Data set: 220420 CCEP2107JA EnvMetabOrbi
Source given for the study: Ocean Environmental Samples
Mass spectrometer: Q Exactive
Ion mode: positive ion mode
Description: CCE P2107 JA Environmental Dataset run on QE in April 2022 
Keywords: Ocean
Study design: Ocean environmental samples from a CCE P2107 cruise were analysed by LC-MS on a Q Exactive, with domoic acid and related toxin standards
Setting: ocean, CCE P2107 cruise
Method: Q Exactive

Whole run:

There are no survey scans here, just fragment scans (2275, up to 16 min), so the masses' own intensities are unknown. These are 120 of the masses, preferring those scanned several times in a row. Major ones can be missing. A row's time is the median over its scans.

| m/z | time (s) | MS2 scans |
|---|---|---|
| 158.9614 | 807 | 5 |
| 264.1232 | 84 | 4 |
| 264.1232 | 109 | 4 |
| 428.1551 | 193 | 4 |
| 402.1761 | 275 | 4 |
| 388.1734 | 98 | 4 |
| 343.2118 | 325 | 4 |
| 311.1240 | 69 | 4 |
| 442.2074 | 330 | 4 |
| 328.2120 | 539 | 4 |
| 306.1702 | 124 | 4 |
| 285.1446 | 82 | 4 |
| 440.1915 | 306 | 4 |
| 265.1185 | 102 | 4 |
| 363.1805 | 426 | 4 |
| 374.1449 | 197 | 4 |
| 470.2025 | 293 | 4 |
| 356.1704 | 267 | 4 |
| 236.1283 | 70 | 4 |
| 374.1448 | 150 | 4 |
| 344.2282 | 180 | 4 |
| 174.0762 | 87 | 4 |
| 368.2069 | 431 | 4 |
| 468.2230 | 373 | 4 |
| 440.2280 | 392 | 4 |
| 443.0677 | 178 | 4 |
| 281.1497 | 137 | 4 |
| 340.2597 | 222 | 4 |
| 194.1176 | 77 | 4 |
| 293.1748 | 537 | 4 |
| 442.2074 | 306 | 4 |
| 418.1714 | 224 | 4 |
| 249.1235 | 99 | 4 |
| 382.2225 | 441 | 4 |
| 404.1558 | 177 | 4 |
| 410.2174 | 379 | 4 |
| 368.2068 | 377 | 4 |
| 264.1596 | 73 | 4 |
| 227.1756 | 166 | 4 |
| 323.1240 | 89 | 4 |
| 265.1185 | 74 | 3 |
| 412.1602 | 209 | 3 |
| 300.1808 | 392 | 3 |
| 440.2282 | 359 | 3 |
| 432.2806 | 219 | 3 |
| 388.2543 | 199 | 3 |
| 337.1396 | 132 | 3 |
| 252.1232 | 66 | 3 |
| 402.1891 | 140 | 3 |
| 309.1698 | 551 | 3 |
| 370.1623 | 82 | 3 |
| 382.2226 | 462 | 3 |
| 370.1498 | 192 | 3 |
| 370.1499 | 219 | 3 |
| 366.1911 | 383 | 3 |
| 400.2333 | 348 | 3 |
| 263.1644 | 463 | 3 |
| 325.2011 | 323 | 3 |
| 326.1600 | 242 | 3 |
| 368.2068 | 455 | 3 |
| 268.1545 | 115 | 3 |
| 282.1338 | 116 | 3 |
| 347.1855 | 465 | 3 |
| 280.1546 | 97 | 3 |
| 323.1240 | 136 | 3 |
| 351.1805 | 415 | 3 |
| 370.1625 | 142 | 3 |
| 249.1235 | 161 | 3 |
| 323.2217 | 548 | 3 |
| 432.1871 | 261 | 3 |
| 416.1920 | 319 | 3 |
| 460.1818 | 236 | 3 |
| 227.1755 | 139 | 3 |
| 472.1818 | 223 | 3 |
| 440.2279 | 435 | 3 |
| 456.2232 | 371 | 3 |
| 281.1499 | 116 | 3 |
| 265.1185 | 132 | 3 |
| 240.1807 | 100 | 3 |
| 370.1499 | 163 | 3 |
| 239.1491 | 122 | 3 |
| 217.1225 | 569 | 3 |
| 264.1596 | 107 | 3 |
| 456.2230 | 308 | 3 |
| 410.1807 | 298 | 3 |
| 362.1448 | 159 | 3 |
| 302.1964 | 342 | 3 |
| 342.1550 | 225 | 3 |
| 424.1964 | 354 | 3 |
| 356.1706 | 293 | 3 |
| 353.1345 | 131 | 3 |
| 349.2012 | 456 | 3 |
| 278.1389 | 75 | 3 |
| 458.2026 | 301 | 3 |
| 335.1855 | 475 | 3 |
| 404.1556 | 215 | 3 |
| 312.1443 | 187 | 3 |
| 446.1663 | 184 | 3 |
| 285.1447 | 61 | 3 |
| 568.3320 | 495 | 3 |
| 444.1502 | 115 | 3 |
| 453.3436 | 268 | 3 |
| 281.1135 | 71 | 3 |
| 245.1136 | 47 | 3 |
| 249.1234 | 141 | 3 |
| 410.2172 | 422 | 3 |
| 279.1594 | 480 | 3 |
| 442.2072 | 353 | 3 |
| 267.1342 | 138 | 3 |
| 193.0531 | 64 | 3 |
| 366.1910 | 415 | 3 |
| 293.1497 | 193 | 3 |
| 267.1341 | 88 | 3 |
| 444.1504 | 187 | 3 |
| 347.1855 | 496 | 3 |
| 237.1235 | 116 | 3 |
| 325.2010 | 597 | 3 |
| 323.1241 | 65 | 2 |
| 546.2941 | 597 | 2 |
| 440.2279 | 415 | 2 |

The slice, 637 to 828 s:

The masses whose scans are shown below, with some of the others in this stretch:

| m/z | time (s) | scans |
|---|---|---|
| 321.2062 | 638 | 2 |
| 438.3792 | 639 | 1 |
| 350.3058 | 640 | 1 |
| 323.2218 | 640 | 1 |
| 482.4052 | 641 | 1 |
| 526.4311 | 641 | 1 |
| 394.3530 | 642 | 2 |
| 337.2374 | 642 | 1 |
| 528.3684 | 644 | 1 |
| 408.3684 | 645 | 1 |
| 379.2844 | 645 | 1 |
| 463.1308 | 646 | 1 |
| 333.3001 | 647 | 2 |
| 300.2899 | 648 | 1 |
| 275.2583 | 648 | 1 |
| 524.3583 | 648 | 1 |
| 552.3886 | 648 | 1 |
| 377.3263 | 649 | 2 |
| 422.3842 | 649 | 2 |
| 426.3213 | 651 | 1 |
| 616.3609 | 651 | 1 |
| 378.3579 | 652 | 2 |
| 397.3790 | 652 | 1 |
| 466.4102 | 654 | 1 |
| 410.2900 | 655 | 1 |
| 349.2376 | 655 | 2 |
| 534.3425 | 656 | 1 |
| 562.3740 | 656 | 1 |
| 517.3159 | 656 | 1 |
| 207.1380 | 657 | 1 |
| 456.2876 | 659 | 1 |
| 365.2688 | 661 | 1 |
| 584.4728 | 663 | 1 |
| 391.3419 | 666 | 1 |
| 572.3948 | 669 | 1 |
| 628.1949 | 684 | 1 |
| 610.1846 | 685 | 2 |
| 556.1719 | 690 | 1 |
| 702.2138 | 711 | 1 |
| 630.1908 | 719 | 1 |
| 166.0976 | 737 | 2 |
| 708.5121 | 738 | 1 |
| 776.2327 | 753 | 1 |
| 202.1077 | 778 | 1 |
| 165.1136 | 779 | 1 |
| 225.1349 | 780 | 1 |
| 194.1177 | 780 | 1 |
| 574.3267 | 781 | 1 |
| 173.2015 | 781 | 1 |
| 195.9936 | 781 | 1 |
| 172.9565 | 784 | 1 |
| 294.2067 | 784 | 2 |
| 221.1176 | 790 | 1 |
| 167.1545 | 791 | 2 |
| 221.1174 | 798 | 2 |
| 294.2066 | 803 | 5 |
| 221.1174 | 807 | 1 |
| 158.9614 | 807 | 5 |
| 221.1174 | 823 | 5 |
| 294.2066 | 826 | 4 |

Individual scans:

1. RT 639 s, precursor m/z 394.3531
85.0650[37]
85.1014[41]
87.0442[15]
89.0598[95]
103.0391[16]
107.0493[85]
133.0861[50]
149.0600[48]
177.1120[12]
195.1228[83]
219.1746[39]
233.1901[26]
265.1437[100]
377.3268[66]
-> Best ion formula, uncertain: C21H48NO5+.
Fragment ions:
  m/z 85.0650 C5H9O+
  m/z 85.1014 C6H13+
  m/z 87.0442 C4H7O2+
  m/z 103.0391 C4H7O3+
  m/z 107.0493 C7H7O+
  m/z 195.1228 C8H19O5+ (loss of C13H29N)
  m/z 377.3268 C21H45O5+ (loss of NH3)
Ranked candidates for C21H44O5 [M+NH4]+:
  2-[2-[2-(2-tridecoxyethoxy)ethoxy]ethoxy]ethanol, CCCCCCCCCCCCCOCCOCCOCCOCCO 0.29
  none of these 0.71

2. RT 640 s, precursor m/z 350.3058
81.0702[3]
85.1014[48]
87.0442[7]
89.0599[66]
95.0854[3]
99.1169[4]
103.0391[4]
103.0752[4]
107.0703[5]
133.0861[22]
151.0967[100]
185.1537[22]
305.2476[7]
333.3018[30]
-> Best ion formula, uncertain: C22H40NO2+.

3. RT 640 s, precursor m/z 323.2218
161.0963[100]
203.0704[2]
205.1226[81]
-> Ion C19H31O4+, likely [M+H]+ of C19H30O4; structure open.
Fragment ions:
  m/z 161.0963 C11H13O+ (loss of C8H18O3)
  m/z 205.1226 C13H17O2+ (loss of C6H14O2)
Ranked candidates for C19H30O4 [M+H]+:
  CCCCOCCOCCOC(=O)c1ccc(C(C)(C)C)cc1 (in silico) 0.21
  none of these 0.79

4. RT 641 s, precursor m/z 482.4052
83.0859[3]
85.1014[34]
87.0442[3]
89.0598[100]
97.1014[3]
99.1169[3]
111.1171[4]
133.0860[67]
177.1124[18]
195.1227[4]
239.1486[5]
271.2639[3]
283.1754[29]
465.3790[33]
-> Ion C25H56NO7+, likely [M+NH4]+ of C25H52O7; structure open. Class: Organooxygen compounds.
Fragment ions:
  m/z 85.1014 C6H13+
  m/z 111.1171 C8H15+
  m/z 239.1486 C10H23O6+
  m/z 283.1754 C12H27O7+ (loss of C13H29N)
  m/z 465.3790 C25H53O7+ (loss of NH3)

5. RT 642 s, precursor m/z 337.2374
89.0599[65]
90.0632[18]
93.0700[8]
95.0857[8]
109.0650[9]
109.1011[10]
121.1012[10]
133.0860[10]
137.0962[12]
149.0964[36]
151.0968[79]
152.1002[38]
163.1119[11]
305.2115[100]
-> Ion C20H33O4+, likely [M+H]+ of C20H32O4; structure open.
Fragment ions:
  m/z 93.0700 C7H9+
  m/z 95.0857 C7H11+
  m/z 109.0650 C7H9O+
  m/z 109.1011 C8H13+
  m/z 121.1012 C9H13+
  m/z 137.0962 C9H13O+
  m/z 149.0964 C10H13O+ (loss of C10H20O3)
  m/z 151.0968 C6H15O4+ (loss of C14H18)
  m/z 163.1119 C11H15O+ (loss of C9H18O3)
  m/z 305.2115 C19H29O3+ (loss of CH4O)

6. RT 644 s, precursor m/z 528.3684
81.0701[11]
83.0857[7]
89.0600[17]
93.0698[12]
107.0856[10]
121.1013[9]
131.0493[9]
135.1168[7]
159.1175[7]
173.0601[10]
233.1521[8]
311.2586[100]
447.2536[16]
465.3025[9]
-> Best ion formula, uncertain: C32H50NO5+.
Fragment ions:
  m/z 81.0701 C6H9+
  m/z 83.0857 C6H11+
  m/z 93.0698 C7H9+
  m/z 107.0856 C8H11+
  m/z 121.1013 C9H13+
  m/z 131.0493 C9H7O+
  m/z 135.1168 C10H15+
  m/z 159.1175 C12H15+
  m/z 173.0601 C11H9O2+
  m/z 311.2586 C19H35O3+

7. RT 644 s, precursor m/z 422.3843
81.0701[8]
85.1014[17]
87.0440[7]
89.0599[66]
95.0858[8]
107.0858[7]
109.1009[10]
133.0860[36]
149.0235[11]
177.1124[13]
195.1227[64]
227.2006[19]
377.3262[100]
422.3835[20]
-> Ion C23H52NO5+, likely [M+NH4]+ of C23H48O5; structure open.
Fragment ions:
  m/z 81.0701 C6H9+
  m/z 85.1014 C6H13+
  m/z 87.0440 C4H7O2+
  m/z 95.0858 C7H11+
  m/z 107.0858 C8H11+
  m/z 109.1009 C8H13+
  m/z 195.1227 C8H19O5+
  m/z 227.2006 C14H27O2+
  m/z 377.3262 C21H45O5+ (loss of C2H7N)
  m/z 422.3835 precursor
Ranked candidates for C23H48O5 [M+NH4]+:
  2-[2-[2-(2-pentadecoxyethoxy)ethoxy]ethoxy]ethanol, CCCCCCCCCCCCCCCOCCOCCOCCOCCO 0.45
  CCCCCCCCCCCC(C)CCOCCOCCOCCOCCO (in silico) 0.03
  none of these 0.52

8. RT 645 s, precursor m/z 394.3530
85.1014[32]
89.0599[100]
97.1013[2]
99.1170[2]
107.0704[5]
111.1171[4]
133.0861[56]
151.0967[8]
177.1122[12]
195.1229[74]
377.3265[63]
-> Ion C21H48NO5+, likely [M+NH4]+ of C21H44O5; structure open.
Fragment ions:
  m/z 85.1014 C6H13+
  m/z 107.0704 C4H11O3+
  m/z 151.0967 C6H15O4+
  m/z 195.1229 C8H19O5+ (loss of C13H29N)
  m/z 377.3265 C21H45O5+ (loss of NH3)
Ranked candidates for C21H44O5 [M+NH4]+:
  2-[2-[2-(2-tridecoxyethoxy)ethoxy]ethoxy]ethanol, CCCCCCCCCCCCCOCCOCCOCCOCCO 0.39
  2-[2-[2-[2-(11-methyldodecoxy)ethoxy]ethoxy]ethoxy]ethanol, CC(C)CCCCCCCCCCOCCOCCOCCOCCO 0.11
  CCCCCCCCCC(C)CCOCCOCCOCCOCCO (in silico) 0.03
  none of these 0.47

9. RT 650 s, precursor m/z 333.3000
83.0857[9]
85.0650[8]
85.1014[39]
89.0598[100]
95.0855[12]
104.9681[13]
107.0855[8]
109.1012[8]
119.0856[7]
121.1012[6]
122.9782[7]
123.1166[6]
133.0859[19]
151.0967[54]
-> Ion C19H41O4+, likely [M+H]+ of C19H40O4; structure open. Class: Organooxygen compounds.
Fragment ions:
  m/z 83.0857 C6H11+
  m/z 85.0650 C5H9O+
  m/z 85.1014 C6H13+
  m/z 95.0855 C7H11+
  m/z 107.0855 C8H11+
  m/z 109.1012 C8H13+
  m/z 119.0856 C9H11+
  m/z 121.1012 C9H13+
  m/z 123.1166 C9H15+
  m/z 151.0967 C6H15O4+ (loss of C13H26)
Ranked candidates for C19H40O4 [M+H]+:
  2-[2-(2-tridecoxyethoxy)ethoxy]ethanol, CCCCCCCCCCCCCOCCOCCOCCO 0.51
  none of these 0.49

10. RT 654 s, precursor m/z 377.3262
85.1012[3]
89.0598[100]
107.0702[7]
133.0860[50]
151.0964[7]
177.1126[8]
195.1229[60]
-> Ion C21H45O5+, likely [M+H]+ of C21H44O5; structure open.
Fragment ions:
  m/z 107.0702 C4H11O3+
  m/z 151.0964 C6H15O4+
  m/z 195.1229 C8H19O5+ (loss of C13H26)
Ranked candidates for C21H44O5 [M+H]+:
  2-[2-[2-(2-tridecoxyethoxy)ethoxy]ethoxy]ethanol, CCCCCCCCCCCCCOCCOCCOCCOCCO 0.46
  2-[2-[2-[2-(11-methyldodecoxy)ethoxy]ethoxy]ethoxy]ethanol, CC(C)CCCCCCCCCCOCCOCCOCCOCCO 0.03
  none of these 0.51

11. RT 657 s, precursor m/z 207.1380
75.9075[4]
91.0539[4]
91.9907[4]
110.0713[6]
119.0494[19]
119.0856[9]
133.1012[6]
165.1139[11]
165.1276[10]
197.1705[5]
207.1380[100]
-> Ion C13H19O2+, likely [M+H]+ of C13H18O2; structure open.
Fragment ions:
  m/z 91.0539 C7H7+ (loss of C6H12O2)
  m/z 119.0494 C8H7O+ (loss of C5H12O)
  m/z 119.0856 C9H11+ (loss of C4H8O2)
  m/z 133.1012 C10H13+ (loss of C3H6O2)
  m/z 165.1276 C11H17O+ (loss of C2H2O)
  m/z 207.1380 precursor
Ranked candidates for C13H18O2 [M+H]+:
  2-Phenylpropyl isobutyrate, CC(C)C(=O)OCC(C)c1ccccc1 0.25
  2-Phenylpropyl butyrate, CCCC(=O)OCC(C)c1ccccc1 0.03
  none of these 0.72

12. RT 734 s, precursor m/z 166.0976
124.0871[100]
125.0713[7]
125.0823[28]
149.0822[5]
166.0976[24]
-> Ion C8H12N3O+, likely [M+H]+ of C8H11N3O; structure open. Class: Organonitrogen compounds.
Fragment ions:
  m/z 124.0871 C6H10N3+ (loss of C2H2O)
  m/z 125.0713 C6H9N2O+ (loss of C2H3N)
  m/z 166.0976 precursor
Ranked candidates for C8H11N3O [M+H]+:
  N-(2,5-dimethylpyrimidin-4-yl)acetamide, CC(=O)Nc1nc(C)ncc1C (in silico) 0.08
  N-(2,6-dimethylpyrimidin-4-yl)acetamide, CC(=O)Nc1cc(C)nc(C)n1 (in silico) 0.06
  N-(4,6-dimethylpyrimidin-2-yl)acetamide, CC(=O)Nc1nc(C)cc(C)n1 0.06
  none of these 0.80

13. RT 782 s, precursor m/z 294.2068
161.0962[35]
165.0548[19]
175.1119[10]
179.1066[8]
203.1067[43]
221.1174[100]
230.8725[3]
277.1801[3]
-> Ion formula C17H28NO3+; adduct and structure open. Class: Benzene and substituted derivatives.
Fragment ions:
  m/z 161.0962 C11H13O+ (loss of C6H15NO2)
  m/z 165.0548 C9H9O3+ (loss of C8H19N)
  m/z 175.1119 C12H15O+ (loss of C5H13NO2)
  m/z 179.1066 C11H15O2+ (loss of C6H13NO)
  m/z 221.1174 C13H17O3+ (loss of C4H11N)

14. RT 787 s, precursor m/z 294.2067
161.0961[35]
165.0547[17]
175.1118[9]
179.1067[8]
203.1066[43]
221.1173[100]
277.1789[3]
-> Ion formula C17H28NO3+; adduct and structure open. Class: Benzene and substituted derivatives.
Fragment ions:
  m/z 161.0961 C11H13O+ (loss of C6H15NO2)
  m/z 165.0547 C9H9O3+ (loss of C8H19N)
  m/z 175.1118 C12H15O+ (loss of C5H13NO2)
  m/z 179.1067 C11H15O2+ (loss of C6H13NO)
  m/z 221.1173 C13H17O3+ (loss of C4H11N)

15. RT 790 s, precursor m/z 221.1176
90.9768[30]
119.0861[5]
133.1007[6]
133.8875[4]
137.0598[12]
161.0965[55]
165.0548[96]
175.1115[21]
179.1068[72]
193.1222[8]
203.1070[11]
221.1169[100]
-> Ion formula C13H17O3+; adduct and structure open.
Fragment ions:
  m/z 119.0861 C9H11+ (loss of C4H6O3)
  m/z 133.1007 C10H13+ (loss of C3H4O3)
  m/z 137.0598 C8H9O2+ (loss of C5H8O)
  m/z 161.0965 C11H13O+ (loss of C2H4O2)
  m/z 165.0548 C9H9O3+ (loss of C4H8)
  m/z 175.1115 C12H15O+ (loss of CH2O2)
  m/z 179.1068 C11H15O2+ (loss of C2H2O)
  m/z 193.1222 C12H17O2+ (loss of CO)
  m/z 203.1070 C13H15O2+ (loss of H2O)
  m/z 221.1169 precursor

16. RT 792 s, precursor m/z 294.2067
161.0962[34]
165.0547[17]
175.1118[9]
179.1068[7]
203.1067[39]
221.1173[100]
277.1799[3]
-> Ion formula C17H28NO3+; adduct and structure open. Class: Benzene and substituted derivatives.
Fragment ions:
  m/z 161.0962 C11H13O+ (loss of C6H15NO2)
  m/z 165.0547 C9H9O3+ (loss of C8H19N)
  m/z 175.1118 C12H15O+ (loss of C5H13NO2)
  m/z 179.1068 C11H15O2+ (loss of C6H13NO)
  m/z 221.1173 C13H17O3+ (loss of C4H11N)

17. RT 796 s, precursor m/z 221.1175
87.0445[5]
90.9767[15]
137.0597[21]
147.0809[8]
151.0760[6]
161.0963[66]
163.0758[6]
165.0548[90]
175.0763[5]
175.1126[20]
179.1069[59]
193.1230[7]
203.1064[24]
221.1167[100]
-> Ion formula C13H17O3+; adduct and structure open.
Fragment ions:
  m/z 87.0445 C4H7O2+ (loss of C9H10O)
  m/z 137.0597 C8H9O2+ (loss of C5H8O)
  m/z 147.0809 C10H11O+ (loss of C3H6O2)
  m/z 151.0760 C9H11O2+ (loss of C4H6O)
  m/z 161.0963 C11H13O+ (loss of C2H4O2)
  m/z 163.0758 C10H11O2+ (loss of C3H6O)
  m/z 165.0548 C9H9O3+ (loss of C4H8)
  m/z 175.0763 C11H11O2+ (loss of C2H6O)
  m/z 175.1126 C12H15O+ (loss of CH2O2)
  m/z 179.1069 C11H15O2+ (loss of C2H2O)
  m/z 193.1230 C12H17O2+ (loss of CO)
  m/z 203.1064 C13H15O2+ (loss of H2O)
  m/z 221.1167 precursor

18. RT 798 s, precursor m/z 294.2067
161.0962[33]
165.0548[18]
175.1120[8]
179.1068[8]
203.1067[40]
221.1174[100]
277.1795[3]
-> Ion formula C17H28NO3+; adduct and structure open. Class: Benzene and substituted derivatives.
Fragment ions:
  m/z 161.0962 C11H13O+ (loss of C6H15NO2)
  m/z 165.0548 C9H9O3+ (loss of C8H19N)
  m/z 175.1120 C12H15O+ (loss of C5H13NO2)
  m/z 179.1068 C11H15O2+ (loss of C6H13NO)
  m/z 221.1174 C13H17O3+ (loss of C4H11N)

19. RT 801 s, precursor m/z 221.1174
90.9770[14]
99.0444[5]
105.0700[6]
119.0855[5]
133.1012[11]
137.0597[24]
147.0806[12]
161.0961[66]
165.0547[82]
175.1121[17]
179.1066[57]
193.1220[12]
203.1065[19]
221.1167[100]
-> Ion formula C13H17O3+; adduct and structure open.
Fragment ions:
  m/z 99.0444 C5H7O2+ (loss of C8H10O)
  m/z 105.0700 C8H9+ (loss of C5H8O3)
  m/z 119.0855 C9H11+ (loss of C4H6O3)
  m/z 133.1012 C10H13+ (loss of C3H4O3)
  m/z 137.0597 C8H9O2+ (loss of C5H8O)
  m/z 147.0806 C10H11O+ (loss of C3H6O2)
  m/z 161.0961 C11H13O+ (loss of C2H4O2)
  m/z 165.0547 C9H9O3+ (loss of C4H8)
  m/z 175.1121 C12H15O+ (loss of CH2O2)
  m/z 179.1066 C11H15O2+ (loss of C2H2O)
  m/z 193.1220 C12H17O2+ (loss of CO)
  m/z 203.1065 C13H15O2+ (loss of H2O)
  m/z 221.1167 precursor

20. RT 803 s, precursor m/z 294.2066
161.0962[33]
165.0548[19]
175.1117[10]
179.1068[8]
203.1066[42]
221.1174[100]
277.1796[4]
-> Ion formula C17H28NO3+; adduct and structure open. Class: Benzene and substituted derivatives.
Fragment ions:
  m/z 161.0962 C11H13O+ (loss of C6H15NO2)
  m/z 165.0548 C9H9O3+ (loss of C8H19N)
  m/z 175.1117 C12H15O+ (loss of C5H13NO2)
  m/z 179.1068 C11H15O2+ (loss of C6H13NO)
  m/z 221.1174 C13H17O3+ (loss of C4H11N)

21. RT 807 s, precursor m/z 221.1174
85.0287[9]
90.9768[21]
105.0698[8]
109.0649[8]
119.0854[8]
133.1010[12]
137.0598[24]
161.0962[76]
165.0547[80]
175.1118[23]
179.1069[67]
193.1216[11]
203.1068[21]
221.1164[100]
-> Ion formula C13H17O3+; adduct and structure open.
Fragment ions:
  m/z 85.0287 C4H5O2+ (loss of C9H12O)
  m/z 105.0698 C8H9+ (loss of C5H8O3)
  m/z 109.0649 C7H9O+ (loss of C6H8O2)
  m/z 119.0854 C9H11+ (loss of C4H6O3)
  m/z 133.1010 C10H13+ (loss of C3H4O3)
  m/z 137.0598 C8H9O2+ (loss of C5H8O)
  m/z 161.0962 C11H13O+ (loss of C2H4O2)
  m/z 165.0547 C9H9O3+ (loss of C4H8)
  m/z 175.1118 C12H15O+ (loss of CH2O2)
  m/z 179.1069 C11H15O2+ (loss of C2H2O)
  m/z 193.1216 C12H17O2+ (loss of CO)
  m/z 203.1068 C13H15O2+ (loss of H2O)
  m/z 221.1164 precursor

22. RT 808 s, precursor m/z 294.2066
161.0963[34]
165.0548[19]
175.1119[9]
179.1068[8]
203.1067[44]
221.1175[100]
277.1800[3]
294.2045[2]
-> Ion formula C17H28NO3+; adduct and structure open.
Fragment ions:
  m/z 161.0963 C11H13O+ (loss of C6H15NO2)
  m/z 165.0548 C9H9O3+ (loss of C8H19N)
  m/z 175.1119 C12H15O+ (loss of C5H13NO2)
  m/z 179.1068 C11H15O2+ (loss of C6H13NO)
  m/z 221.1175 C13H17O3+ (loss of C4H11N)
  m/z 294.2045 precursor

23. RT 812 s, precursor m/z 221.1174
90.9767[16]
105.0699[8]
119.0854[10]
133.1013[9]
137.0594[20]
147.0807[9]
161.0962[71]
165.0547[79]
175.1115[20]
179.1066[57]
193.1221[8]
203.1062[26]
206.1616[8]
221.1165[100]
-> Ion formula C13H17O3+; adduct and structure open.
Fragment ions:
  m/z 105.0699 C8H9+ (loss of C5H8O3)
  m/z 119.0854 C9H11+ (loss of C4H6O3)
  m/z 133.1013 C10H13+ (loss of C3H4O3)
  m/z 137.0594 C8H9O2+ (loss of C5H8O)
  m/z 147.0807 C10H11O+ (loss of C3H6O2)
  m/z 161.0962 C11H13O+ (loss of C2H4O2)
  m/z 165.0547 C9H9O3+ (loss of C4H8)
  m/z 175.1115 C12H15O+ (loss of CH2O2)
  m/z 179.1066 C11H15O2+ (loss of C2H2O)
  m/z 193.1221 C12H17O2+ (loss of CO)
  m/z 203.1062 C13H15O2+ (loss of H2O)
  m/z 221.1165 precursor

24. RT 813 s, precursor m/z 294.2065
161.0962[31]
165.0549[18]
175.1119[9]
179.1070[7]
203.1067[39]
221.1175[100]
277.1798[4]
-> Ion formula C17H28NO3+; adduct and structure open.
Fragment ions:
  m/z 161.0962 C11H13O+ (loss of C6H15NO2)
  m/z 165.0549 C9H9O3+ (loss of C8H19N)
  m/z 175.1119 C12H15O+ (loss of C5H13NO2)
  m/z 179.1070 C11H15O2+ (loss of C6H13NO)
  m/z 221.1175 C13H17O3+ (loss of C4H11N)

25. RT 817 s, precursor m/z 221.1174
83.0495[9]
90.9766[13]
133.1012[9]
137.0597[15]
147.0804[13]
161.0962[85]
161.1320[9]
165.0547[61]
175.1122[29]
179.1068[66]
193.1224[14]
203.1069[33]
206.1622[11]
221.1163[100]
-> Ion formula C13H17O3+; adduct and structure open.
Fragment ions:
  m/z 83.0495 C5H7O+ (loss of C8H10O2)
  m/z 133.1012 C10H13+ (loss of C3H4O3)
  m/z 137.0597 C8H9O2+ (loss of C5H8O)
  m/z 147.0804 C10H11O+ (loss of C3H6O2)
  m/z 161.0962 C11H13O+ (loss of C2H4O2)
  m/z 165.0547 C9H9O3+ (loss of C4H8)
  m/z 175.1122 C12H15O+ (loss of CH2O2)
  m/z 179.1068 C11H15O2+ (loss of C2H2O)
  m/z 193.1224 C12H17O2+ (loss of CO)
  m/z 203.1069 C13H15O2+ (loss of H2O)
  m/z 221.1163 precursor

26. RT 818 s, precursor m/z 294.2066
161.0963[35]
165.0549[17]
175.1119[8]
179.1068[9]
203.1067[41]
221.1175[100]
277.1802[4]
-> Ion formula C17H28NO3+; adduct and structure open.
Fragment ions:
  m/z 161.0963 C11H13O+ (loss of C6H15NO2)
  m/z 165.0549 C9H9O3+ (loss of C8H19N)
  m/z 175.1119 C12H15O+ (loss of C5H13NO2)
  m/z 179.1068 C11H15O2+ (loss of C6H13NO)
  m/z 221.1175 C13H17O3+ (loss of C4H11N)

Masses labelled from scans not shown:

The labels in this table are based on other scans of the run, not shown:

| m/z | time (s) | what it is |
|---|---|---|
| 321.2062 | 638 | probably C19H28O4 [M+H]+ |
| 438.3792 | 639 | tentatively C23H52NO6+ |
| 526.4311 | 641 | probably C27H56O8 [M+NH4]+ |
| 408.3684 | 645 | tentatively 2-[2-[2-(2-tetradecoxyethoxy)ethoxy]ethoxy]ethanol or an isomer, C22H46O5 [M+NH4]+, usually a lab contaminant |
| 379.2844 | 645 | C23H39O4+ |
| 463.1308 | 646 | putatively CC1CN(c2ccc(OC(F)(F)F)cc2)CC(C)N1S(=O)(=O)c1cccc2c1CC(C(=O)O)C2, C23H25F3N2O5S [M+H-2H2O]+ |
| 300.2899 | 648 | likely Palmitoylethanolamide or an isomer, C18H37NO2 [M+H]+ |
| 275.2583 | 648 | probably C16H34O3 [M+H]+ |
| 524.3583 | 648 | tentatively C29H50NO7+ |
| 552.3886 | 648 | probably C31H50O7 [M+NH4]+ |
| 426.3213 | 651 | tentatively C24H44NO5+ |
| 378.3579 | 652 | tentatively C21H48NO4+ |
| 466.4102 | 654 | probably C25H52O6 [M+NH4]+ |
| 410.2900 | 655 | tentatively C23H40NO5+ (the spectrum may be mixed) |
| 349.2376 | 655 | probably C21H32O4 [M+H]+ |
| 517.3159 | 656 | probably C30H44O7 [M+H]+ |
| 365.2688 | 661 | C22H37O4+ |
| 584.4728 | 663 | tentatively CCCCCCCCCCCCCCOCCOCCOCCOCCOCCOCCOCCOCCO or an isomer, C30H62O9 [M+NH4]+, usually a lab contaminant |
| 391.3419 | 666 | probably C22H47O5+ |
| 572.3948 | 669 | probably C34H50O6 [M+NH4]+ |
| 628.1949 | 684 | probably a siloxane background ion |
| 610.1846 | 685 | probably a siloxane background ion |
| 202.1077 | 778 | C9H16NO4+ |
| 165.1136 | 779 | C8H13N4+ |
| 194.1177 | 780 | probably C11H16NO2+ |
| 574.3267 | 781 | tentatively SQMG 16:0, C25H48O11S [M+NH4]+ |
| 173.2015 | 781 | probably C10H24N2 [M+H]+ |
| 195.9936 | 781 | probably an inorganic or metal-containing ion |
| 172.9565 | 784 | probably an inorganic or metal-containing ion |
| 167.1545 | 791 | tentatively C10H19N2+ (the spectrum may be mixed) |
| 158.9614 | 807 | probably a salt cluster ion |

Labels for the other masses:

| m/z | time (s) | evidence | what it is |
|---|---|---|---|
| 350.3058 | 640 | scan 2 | tentatively C22H40NO2+ |
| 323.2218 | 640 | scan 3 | probably C19H30O4 [M+H]+ |
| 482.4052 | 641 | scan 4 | probably C25H52O7 [M+NH4]+ |
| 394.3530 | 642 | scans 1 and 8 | probably C21H44O5 [M+NH4]+ |
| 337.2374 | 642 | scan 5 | probably C20H32O4 [M+H]+ |
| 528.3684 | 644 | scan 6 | tentatively C32H50NO5+ |
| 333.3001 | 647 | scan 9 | probably C19H40O4 [M+H]+ |
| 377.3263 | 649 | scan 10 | probably C21H44O5 [M+H]+ |
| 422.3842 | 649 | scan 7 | probably C23H48O5 [M+NH4]+ |
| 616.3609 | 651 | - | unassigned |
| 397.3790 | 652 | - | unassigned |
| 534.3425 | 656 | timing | probably [M+NH4]+ of the molecule that gives 517.3159 (C30H44O7) |
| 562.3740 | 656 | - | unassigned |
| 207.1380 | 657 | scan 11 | probably C13H18O2 [M+H]+ |
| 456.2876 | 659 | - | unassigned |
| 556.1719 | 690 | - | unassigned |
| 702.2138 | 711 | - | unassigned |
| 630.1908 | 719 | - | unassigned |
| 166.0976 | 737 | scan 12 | probably C8H11N3O [M+H]+ |
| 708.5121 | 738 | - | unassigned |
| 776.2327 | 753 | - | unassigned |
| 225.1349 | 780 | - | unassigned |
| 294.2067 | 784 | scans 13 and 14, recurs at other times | C17H28NO3+ (perhaps background, or a peak's tail) |
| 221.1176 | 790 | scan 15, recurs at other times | C13H17O3+ (perhaps background, or a peak's tail) |
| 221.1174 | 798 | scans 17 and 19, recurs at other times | C13H17O3+ (perhaps background, or a peak's tail) |
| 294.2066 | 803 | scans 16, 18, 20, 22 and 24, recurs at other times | C17H28NO3+ (perhaps background, or a peak's tail) |
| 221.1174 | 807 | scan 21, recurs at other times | C13H17O3+ (perhaps background, or a peak's tail) |
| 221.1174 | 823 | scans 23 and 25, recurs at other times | C13H17O3+ (perhaps background, or a peak's tail) |
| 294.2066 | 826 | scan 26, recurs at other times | C17H28NO3+ (perhaps background, or a peak's tail) |

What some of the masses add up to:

- At 656 s, 2 masses probably come from one molecule, C30H44O7: 517.3159 [M+H]+ and 534.3425 [M+NH4]+.